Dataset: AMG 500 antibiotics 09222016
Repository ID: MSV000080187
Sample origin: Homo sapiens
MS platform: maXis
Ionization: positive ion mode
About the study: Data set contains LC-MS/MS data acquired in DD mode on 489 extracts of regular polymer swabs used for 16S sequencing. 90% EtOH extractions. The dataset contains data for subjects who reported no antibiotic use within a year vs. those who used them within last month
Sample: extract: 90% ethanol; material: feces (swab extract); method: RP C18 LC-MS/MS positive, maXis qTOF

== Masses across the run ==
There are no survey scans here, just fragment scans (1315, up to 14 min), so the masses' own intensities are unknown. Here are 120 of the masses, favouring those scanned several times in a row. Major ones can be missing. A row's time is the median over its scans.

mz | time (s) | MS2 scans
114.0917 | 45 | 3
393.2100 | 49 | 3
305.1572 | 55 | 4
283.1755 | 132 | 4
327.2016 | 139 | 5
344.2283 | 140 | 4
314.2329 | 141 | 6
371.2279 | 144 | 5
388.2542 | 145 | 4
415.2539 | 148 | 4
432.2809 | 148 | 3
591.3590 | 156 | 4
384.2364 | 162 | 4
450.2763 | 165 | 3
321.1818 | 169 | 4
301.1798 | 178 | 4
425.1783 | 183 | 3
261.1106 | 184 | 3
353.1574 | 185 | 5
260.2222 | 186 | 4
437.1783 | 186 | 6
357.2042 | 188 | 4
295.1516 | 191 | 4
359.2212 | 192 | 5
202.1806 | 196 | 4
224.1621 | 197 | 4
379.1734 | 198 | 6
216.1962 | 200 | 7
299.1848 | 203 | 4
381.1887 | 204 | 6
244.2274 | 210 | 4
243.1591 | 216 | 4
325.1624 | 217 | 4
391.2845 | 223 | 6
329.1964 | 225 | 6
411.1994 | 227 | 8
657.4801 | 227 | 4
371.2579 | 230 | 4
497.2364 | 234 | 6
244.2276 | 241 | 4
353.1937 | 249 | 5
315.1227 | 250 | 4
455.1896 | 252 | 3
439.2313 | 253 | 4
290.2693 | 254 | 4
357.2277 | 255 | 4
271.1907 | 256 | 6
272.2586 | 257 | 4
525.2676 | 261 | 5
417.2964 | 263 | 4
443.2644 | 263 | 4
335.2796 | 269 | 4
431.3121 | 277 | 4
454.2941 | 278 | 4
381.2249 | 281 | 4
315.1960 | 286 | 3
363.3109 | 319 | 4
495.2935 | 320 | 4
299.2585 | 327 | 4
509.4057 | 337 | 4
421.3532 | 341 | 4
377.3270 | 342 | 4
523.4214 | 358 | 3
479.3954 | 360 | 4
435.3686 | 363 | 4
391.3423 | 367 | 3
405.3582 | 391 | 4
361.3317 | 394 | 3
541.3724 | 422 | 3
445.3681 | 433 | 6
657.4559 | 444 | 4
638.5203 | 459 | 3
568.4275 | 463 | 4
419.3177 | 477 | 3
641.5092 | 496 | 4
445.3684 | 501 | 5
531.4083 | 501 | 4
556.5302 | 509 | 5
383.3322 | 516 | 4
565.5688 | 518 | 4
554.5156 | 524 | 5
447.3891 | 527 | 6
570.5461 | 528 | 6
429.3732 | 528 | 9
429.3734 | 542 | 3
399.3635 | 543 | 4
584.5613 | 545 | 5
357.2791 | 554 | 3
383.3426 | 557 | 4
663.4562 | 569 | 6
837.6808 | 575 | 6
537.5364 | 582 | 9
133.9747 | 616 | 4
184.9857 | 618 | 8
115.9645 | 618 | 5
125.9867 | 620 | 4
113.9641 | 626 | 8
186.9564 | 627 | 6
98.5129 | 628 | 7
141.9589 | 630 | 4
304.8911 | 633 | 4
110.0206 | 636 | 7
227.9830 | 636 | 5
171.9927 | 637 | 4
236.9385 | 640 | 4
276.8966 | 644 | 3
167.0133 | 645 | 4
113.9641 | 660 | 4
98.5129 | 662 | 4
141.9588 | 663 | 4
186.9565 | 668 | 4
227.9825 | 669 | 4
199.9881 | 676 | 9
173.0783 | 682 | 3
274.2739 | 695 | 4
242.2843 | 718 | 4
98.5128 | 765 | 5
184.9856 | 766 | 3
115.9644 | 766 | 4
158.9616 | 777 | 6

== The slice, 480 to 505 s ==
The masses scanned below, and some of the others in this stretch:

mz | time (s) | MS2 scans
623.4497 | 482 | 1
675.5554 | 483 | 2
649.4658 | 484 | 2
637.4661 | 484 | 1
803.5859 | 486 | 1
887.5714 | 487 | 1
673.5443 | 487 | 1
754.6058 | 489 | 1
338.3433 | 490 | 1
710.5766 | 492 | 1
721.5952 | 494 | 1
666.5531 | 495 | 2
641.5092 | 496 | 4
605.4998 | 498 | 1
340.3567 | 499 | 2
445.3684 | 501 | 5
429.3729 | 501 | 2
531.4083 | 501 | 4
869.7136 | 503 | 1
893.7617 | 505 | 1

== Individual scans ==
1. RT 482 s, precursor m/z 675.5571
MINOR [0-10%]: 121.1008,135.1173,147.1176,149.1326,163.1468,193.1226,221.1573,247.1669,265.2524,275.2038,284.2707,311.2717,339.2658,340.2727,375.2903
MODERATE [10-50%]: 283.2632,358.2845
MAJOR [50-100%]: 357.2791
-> Likely formula C42H74O6 ([M+H]+, ion C42H75O6+). Class: Steroids and steroid derivatives.
Ranked candidates for C42H74O6 [M+H]+: CCCCCCC(O)CCCCCCCCCCC(=O)OC1CCC2(C)C(CCC3C2CC(O)C2(C)C(C(C)CCC(=O)O)CCC32)C1 (in silico), p=0.08 | CCCCCCC(O)CCCCCCCCCCC(=O)OC1CCC2(C)C(C1)CC(O)C1C2CCC2(C)C(C(C)CCC(=O)O)CCC12 (in silico), p=0.06 | none of these, p=0.86
Peak assignments: 135.1173: C10H15+ | 149.1326: C11H17+ | 265.2524: C18H33O+ | 283.2632: C18H35O2+ | 311.2717: C23H35+ | 357.2791: C24H37O2+ | 375.2903: C24H39O3+

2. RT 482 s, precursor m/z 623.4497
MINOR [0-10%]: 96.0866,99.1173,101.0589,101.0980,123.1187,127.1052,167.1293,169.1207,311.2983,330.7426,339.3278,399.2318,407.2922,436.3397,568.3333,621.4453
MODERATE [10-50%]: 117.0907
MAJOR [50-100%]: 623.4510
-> Low-mass fragments fit 99.1173 C7H15+.

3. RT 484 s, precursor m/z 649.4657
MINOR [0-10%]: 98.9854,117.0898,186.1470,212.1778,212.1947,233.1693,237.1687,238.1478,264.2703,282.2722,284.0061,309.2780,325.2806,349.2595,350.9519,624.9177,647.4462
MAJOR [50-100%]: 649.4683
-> No annotation.

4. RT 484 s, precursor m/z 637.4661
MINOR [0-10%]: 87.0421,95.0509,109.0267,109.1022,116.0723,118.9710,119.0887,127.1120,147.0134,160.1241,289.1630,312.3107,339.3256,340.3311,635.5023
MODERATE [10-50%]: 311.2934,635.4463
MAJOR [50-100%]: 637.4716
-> Low-mass fragments fit 109.1022 C8H13+.

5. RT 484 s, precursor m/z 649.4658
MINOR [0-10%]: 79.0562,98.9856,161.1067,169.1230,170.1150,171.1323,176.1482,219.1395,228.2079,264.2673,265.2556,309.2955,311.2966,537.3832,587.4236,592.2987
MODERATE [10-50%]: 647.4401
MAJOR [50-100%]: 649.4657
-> Low-mass fragments fit 169.1230 C10H17O2+.

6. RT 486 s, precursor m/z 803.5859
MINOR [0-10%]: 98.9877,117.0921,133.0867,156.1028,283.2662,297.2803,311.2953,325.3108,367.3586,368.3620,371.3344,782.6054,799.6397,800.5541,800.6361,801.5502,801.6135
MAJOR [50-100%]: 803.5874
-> Best ion formula, uncertain: C42H84NaO12+. This ion alone may not settle the call.

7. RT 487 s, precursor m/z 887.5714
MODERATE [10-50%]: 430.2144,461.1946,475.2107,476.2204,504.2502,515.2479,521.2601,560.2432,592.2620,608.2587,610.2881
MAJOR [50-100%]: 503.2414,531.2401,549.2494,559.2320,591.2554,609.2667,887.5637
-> Best ion formula, uncertain: C55H75N4O6+. Class: Tetrapyrroles and derivatives.
Ranked candidates for C55H74N4O6 [M+H]+: Bacteriochlorophyll B, CC=C1c2cc3[nH]c4c(c3C)C(=O)C(C(=O)OC)c4c3nc(cc4[nH]c(cc(n2)C1C)c(C(C)=O)c4C)C(C)C3CCC(=O)OCC=C(C)CCCC(C)CCCC(C)CCCC(C)C, p=0.20 | none of these, p=0.80
Peak assignments: 461.1946: C28H29O6+ | 503.2414: C31H35O6+ | 504.2502: C29H34N3O5+ | 515.2479: C33H31N4O2+ | 521.2601: C34H35NO4+• | 531.2401: C33H31N4O3+ | 549.2494: C33H33N4O4+ | 559.2320: C34H31N4O4+ | 560.2432: C36H34NO5+ | 610.2881: C36H40N3O6+ | 887.5637: C55H75N4O6+ precursor

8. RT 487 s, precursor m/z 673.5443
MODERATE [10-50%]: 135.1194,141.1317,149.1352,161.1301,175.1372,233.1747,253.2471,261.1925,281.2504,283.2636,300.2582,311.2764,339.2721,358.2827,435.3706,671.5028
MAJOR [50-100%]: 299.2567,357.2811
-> Best ion formula, uncertain: C42H73O6+. This scan alone may not settle the call.

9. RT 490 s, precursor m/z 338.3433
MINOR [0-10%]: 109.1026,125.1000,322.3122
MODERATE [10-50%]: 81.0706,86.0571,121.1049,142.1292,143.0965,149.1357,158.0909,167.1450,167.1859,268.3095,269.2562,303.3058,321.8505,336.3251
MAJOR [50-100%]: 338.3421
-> Best ion formula, uncertain: C22H44NO+. This scan alone may not settle the call. Much of the strong signal is not assigned to this ion.

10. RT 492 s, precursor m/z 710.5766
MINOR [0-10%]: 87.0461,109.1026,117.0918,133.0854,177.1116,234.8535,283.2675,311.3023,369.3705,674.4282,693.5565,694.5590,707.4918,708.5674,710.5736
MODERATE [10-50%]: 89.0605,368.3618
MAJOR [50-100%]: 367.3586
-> Tentatively CCCCCCCCCCCCCCCCCCCCCC(=O)OCCOCCOCCOCCOCCOCCOCCOCCO or a related isomer (C38H76O10, [M+NH4]+). Class: Fatty Acyls.
Peak assignments: 117.0918: C6H13O2+ | 367.3586: C24H47O2+ | 693.5565: C38H77O10+ loss of NH3

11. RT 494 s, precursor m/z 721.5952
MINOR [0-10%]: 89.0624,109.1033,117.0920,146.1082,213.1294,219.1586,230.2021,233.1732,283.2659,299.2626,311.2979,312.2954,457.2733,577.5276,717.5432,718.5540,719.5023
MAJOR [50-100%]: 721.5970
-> Ion formula C42H82NaO7+; adduct and structure open. This ion alone may not settle the call.

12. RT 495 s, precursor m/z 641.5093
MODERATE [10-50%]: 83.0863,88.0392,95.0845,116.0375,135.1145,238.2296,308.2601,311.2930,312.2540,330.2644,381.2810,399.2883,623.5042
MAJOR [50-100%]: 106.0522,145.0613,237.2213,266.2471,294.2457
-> Ion formula C36H69N2O7+; adduct and structure open. Class: Carboxylic acids and derivatives.
Peak assignments: 83.0863: C6H11+ | 88.0392: C3H6NO2+ | 106.0522: C6H6N2+• | 116.0375: C7H4N2+• | 145.0613: C5H9N2O3+ | 237.2213: C16H29O+ | 266.2471: C17H32NO+ | 308.2601: C19H34NO2+ | 311.2930: C20H39O2+ | 312.2540: C18H34NO3+ | 330.2644: C18H36NO4+ | 399.2883: C21H39N2O5+ | 623.5042: C36H67N2O6+ loss of H2O

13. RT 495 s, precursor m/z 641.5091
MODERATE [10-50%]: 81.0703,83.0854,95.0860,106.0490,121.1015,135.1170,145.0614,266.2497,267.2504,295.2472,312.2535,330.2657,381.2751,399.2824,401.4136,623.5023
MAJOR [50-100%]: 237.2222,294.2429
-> Likely formula C36H68N2O7 ([M+H]+, ion C36H69N2O7+). Class: Carboxylic acids and derivatives.
Ranked candidates for C36H68N2O7 [M+H]+: Topostin D (D640), CCCCCCCCCCCCCC(CC(=O)NCC(=O)NC(CO)C(=O)O)OC(=O)CCCCCCCCCCCC(C)C, p=0.21 | CC(C)CCCCCCCCCCCC(=O)OC(CCCCCCCCCCC(C)C)CC(=O)NCC(=O)NC(CO)C(=O)O, p=0.20 | NAGlySer 15:0/16:0, CCCCCCCCCCCCCCC(=O)OC(CCCCCCCC)CCCCCCC(=O)NCC(=O)NC(CO)C(=O)O, p=0.13 | none of these, p=0.46
Peak assignments: 81.0703: C6H9+ | 83.0854: C6H11+ | 95.0860: C7H11+ | 106.0490: C3H8NO3+ | 121.1015: C9H13+ | 135.1170: C10H15+ | 145.0614: C5H9N2O3+ | 237.2222: C16H29O+ | 266.2497: C17H32NO+ | 294.2429: C18H32NO2+ | 312.2535: C18H34NO3+ | 330.2657: C18H36NO4+ | 381.2751: C21H37N2O4+ | 401.4136: C29H53+ | 623.5023: C36H67N2O6+ loss of H2O

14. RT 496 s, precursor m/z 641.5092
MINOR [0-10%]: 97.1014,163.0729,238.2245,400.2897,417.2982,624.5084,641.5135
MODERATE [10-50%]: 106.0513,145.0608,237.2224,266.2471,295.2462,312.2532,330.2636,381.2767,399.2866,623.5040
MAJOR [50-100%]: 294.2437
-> Likely formula C36H68N2O7 ([M+H]+, ion C36H69N2O7+). Class: Carboxylic acids and derivatives.
Ranked candidates for C36H68N2O7 [M+H]+: Topostin D (D640), CCCCCCCCCCCCCC(CC(=O)NCC(=O)NC(CO)C(=O)O)OC(=O)CCCCCCCCCCCC(C)C, p=0.14 | CC(C)CCCCCCCCCCCC(=O)OC(CCCCCCCCCCC(C)C)CC(=O)NCC(=O)NC(CO)C(=O)O, p=0.14 | NAGlySer 15:0/16:0, CCCCCCCCCCCCCCC(=O)OC(CCCCCCCC)CCCCCCC(=O)NCC(=O)NC(CO)C(=O)O, p=0.04 | none of these, p=0.68
Peak assignments: 97.1014: C7H13+ | 145.0608: C5H9N2O3+ | 237.2224: C16H29O+ | 266.2471: C17H32NO+ | 294.2437: C18H32NO2+ | 312.2532: C18H34NO3+ | 330.2636: C18H36NO4+ | 381.2767: C21H37N2O4+ | 399.2866: C21H39N2O5+ | 417.2982: C21H41N2O6+ | 623.5040: C36H67N2O6+ loss of H2O | 641.5135: C36H69N2O7+ precursor

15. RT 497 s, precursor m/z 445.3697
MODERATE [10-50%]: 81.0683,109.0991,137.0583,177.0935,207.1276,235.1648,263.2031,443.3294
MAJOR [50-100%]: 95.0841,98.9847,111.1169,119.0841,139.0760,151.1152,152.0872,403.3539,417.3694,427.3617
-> Best ion formula, uncertain: C29H49O3+. This scan alone may not settle the call. Much of the strong signal is not assigned to this ion.

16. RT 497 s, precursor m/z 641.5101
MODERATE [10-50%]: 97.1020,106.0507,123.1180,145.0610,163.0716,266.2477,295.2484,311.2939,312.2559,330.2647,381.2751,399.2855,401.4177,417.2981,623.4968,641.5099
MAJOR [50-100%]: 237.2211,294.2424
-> Likely formula C36H68N2O7 ([M+H]+, ion C36H69N2O7+).
Ranked candidates for C36H68N2O7 [M+H]+: Topostin D (D640), CCCCCCCCCCCCCC(CC(=O)NCC(=O)NC(CO)C(=O)O)OC(=O)CCCCCCCCCCCC(C)C, p=0.14 | CC(C)CCCCCCCCCCCC(=O)OC(CCCCCCCCCCC(C)C)CC(=O)NCC(=O)NC(CO)C(=O)O, p=0.14 | NAGlySer 15:0/16:0, CCCCCCCCCCCCCCC(=O)OC(CCCCCCCC)CCCCCCC(=O)NCC(=O)NC(CO)C(=O)O, p=0.04 | none of these, p=0.68
Peak assignments: 97.1020: C7H13+ | 106.0507: C3H8NO3+ | 123.1180: C9H15+ | 145.0610: C5H9N2O3+ | 163.0716: C5H11N2O4+ | 237.2211: C16H29O+ | 266.2477: C17H32NO+ | 294.2424: C18H32NO2+ | 311.2939: C20H39O2+ | 330.2647: C18H36NO4+ | 381.2751: C21H37N2O4+ | 399.2855: C21H39N2O5+ | 417.2981: C21H41N2O6+ | 623.4968: C36H67N2O6+ loss of H2O | 641.5099: C36H69N2O7+ precursor

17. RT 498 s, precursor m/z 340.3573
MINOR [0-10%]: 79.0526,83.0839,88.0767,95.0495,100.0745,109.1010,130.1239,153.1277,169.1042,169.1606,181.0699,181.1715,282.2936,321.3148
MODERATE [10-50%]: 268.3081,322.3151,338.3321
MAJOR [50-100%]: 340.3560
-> Best ion formula, uncertain: C22H46NO+. This scan alone may not settle the call.

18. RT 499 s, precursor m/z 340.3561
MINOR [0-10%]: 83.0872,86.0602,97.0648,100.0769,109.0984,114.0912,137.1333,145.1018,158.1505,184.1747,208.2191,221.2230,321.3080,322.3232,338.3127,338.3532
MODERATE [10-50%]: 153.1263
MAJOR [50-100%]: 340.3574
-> Best ion formula, uncertain: C22H46NO+. This scan alone may not settle the call.

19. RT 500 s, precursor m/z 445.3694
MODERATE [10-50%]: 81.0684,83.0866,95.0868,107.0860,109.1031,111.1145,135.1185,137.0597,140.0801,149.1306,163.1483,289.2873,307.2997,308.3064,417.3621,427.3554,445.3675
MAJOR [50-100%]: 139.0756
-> Likely formula C29H48O3 ([M+H]+, ion C29H49O3+).
Peak assignments: 83.0866: C6H11+ | 107.0860: C8H11+ | 137.0597: C8H9O2+ | 139.0756: C8H11O2+ | 163.1483: C12H19+ | 307.2997: C21H39O+ | 427.3554: C29H47O2+ loss of H2O | 445.3675: C29H49O3+ precursor

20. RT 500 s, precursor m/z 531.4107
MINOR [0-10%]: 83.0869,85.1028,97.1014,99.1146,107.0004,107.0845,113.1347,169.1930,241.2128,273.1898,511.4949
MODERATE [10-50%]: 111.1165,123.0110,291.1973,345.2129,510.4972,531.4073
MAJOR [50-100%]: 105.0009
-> [M+H]+ of C30H58O5S; probably CCCCCCCCCCCCOC(=O)CCSCCC(=O)OCCCCCCC(O)CCCCC or a near isomer. Class: Carboxylic acids and derivatives. This scan alone may not settle the call.
Peak assignments: 97.1014: C7H13+ | 105.0009: C3H5O2S+ | 111.1165: C8H15+ | 123.0110: C3H7O3S+ | 273.1898: C15H29O2S+ | 291.1973: C18H27O3+ | 531.4073: C30H59O5S+ precursor

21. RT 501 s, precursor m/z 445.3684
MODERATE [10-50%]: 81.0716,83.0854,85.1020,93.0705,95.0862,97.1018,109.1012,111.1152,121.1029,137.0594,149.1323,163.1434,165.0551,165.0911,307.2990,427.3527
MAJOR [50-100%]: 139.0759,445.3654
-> Best ion formula, uncertain: C29H49O3+.
Peak assignments: 83.0854: C6H11+ | 85.1020: C6H13+ | 93.0705: C7H9+ | 95.0862: C7H11+ | 97.1018: C7H13+ | 109.1012: C8H13+ | 137.0594: C8H9O2+ | 139.0759: C8H11O2+ | 149.1323: C11H17+ | 165.0551: C9H9O3+ | 165.0911: C10H13O2+ | 307.2990: C21H39O+ | 445.3654: C29H49O3+ precursor

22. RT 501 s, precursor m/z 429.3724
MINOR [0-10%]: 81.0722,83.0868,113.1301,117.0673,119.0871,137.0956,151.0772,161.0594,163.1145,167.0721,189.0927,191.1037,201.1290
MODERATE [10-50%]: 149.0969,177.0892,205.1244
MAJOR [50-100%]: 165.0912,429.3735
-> Ion formula C29H49O2+; adduct and structure open. This scan alone may not settle the call.
Peak assignments: 137.0956: C9H13O+ | 149.0969: C10H13O+ | 161.0594: C10H9O2+ | 165.0912: C10H13O2+ | 201.1290: C14H17O+ | 429.3735: C29H49O2+ precursor

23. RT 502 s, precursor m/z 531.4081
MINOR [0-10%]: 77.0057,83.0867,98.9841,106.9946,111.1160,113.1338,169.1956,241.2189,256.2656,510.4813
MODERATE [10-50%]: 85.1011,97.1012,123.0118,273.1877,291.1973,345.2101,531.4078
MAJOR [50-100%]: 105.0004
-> C30H58O5S, [M+H]+: CCCCCCCCCCCCOC(=O)CCSCCC(=O)OCCCCCCC(O)CCCCC or an isomer (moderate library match). Branching and double-bond position are not determined by this spectrum.
Peak assignments: 77.0057: C2H5OS+ | 83.0867: C6H11+ | 85.1011: C6H13+ | 97.1012: C7H13+ | 105.0004: C3H5O2S+ | 111.1160: C8H15+ | 123.0118: C3H7O3S+ | 169.1956: C12H25+ | 273.1877: C15H29O2S+ | 291.1973: C18H27O3+ | 345.2101: C18H33O4S+ | 531.4078: C30H59O5S+ precursor

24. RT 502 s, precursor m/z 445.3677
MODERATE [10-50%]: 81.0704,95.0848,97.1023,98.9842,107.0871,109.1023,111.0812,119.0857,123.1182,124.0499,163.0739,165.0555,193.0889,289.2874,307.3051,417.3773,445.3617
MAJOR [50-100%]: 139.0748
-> Ion formula C29H49O3+; adduct and structure open. This scan alone may not settle the call.
Peak assignments: 81.0704: C6H9+ | 95.0848: C7H11+ | 97.1023: C7H13+ | 109.1023: C8H13+ | 111.0812: C7H11O+ | 119.0857: C9H11+ | 139.0748: C8H11O2+ | 165.0555: C9H9O3+

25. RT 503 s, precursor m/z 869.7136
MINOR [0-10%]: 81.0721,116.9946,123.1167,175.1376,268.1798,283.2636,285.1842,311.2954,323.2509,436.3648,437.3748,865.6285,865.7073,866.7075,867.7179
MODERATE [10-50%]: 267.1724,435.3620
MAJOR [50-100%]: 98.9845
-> Best ion formula, uncertain: C48H103O8P2+. This ion alone may not settle the call.
Peak assignments: 98.9845: H4O4P+ | 267.1724: C12H28O4P+

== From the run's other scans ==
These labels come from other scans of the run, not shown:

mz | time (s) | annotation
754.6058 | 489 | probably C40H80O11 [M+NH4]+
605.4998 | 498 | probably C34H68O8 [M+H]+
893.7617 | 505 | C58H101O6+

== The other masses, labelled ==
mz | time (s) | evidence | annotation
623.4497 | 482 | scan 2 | no label
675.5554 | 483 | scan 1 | probably C42H74O6 [M+H]+
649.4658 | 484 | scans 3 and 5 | no label
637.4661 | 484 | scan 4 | no label
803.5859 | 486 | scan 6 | tentatively C42H84NaO12+
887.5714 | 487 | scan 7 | tentatively C55H75N4O6+
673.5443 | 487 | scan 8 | tentatively C42H73O6+
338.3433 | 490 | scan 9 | tentatively C22H44NO+ (the spectrum may be mixed)
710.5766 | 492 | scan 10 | tentatively CCCCCCCCCCCCCCCCCCCCCC(=O)OCCOCCOCCOCCOCCOCCOCCOCCO or an isomer, C38H76O10 [M+NH4]+, usually a lab contaminant
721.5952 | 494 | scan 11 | probably C42H82NaO7+
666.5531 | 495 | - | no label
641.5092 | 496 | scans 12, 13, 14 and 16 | probably C36H68N2O7 [M+H]+
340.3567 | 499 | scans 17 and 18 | tentatively C22H46NO+
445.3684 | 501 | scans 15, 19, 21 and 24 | probably C29H48O3 [M+H]+
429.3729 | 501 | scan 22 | probably C29H49O2+
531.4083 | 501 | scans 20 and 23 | likely CCCCCCCCCCCCOC(=O)CCSCCC(=O)OCCCCCCC(O)CCCCC or an isomer, C30H58O5S [M+H]+, usually a lab contaminant
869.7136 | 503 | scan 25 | tentatively C48H103O8P2+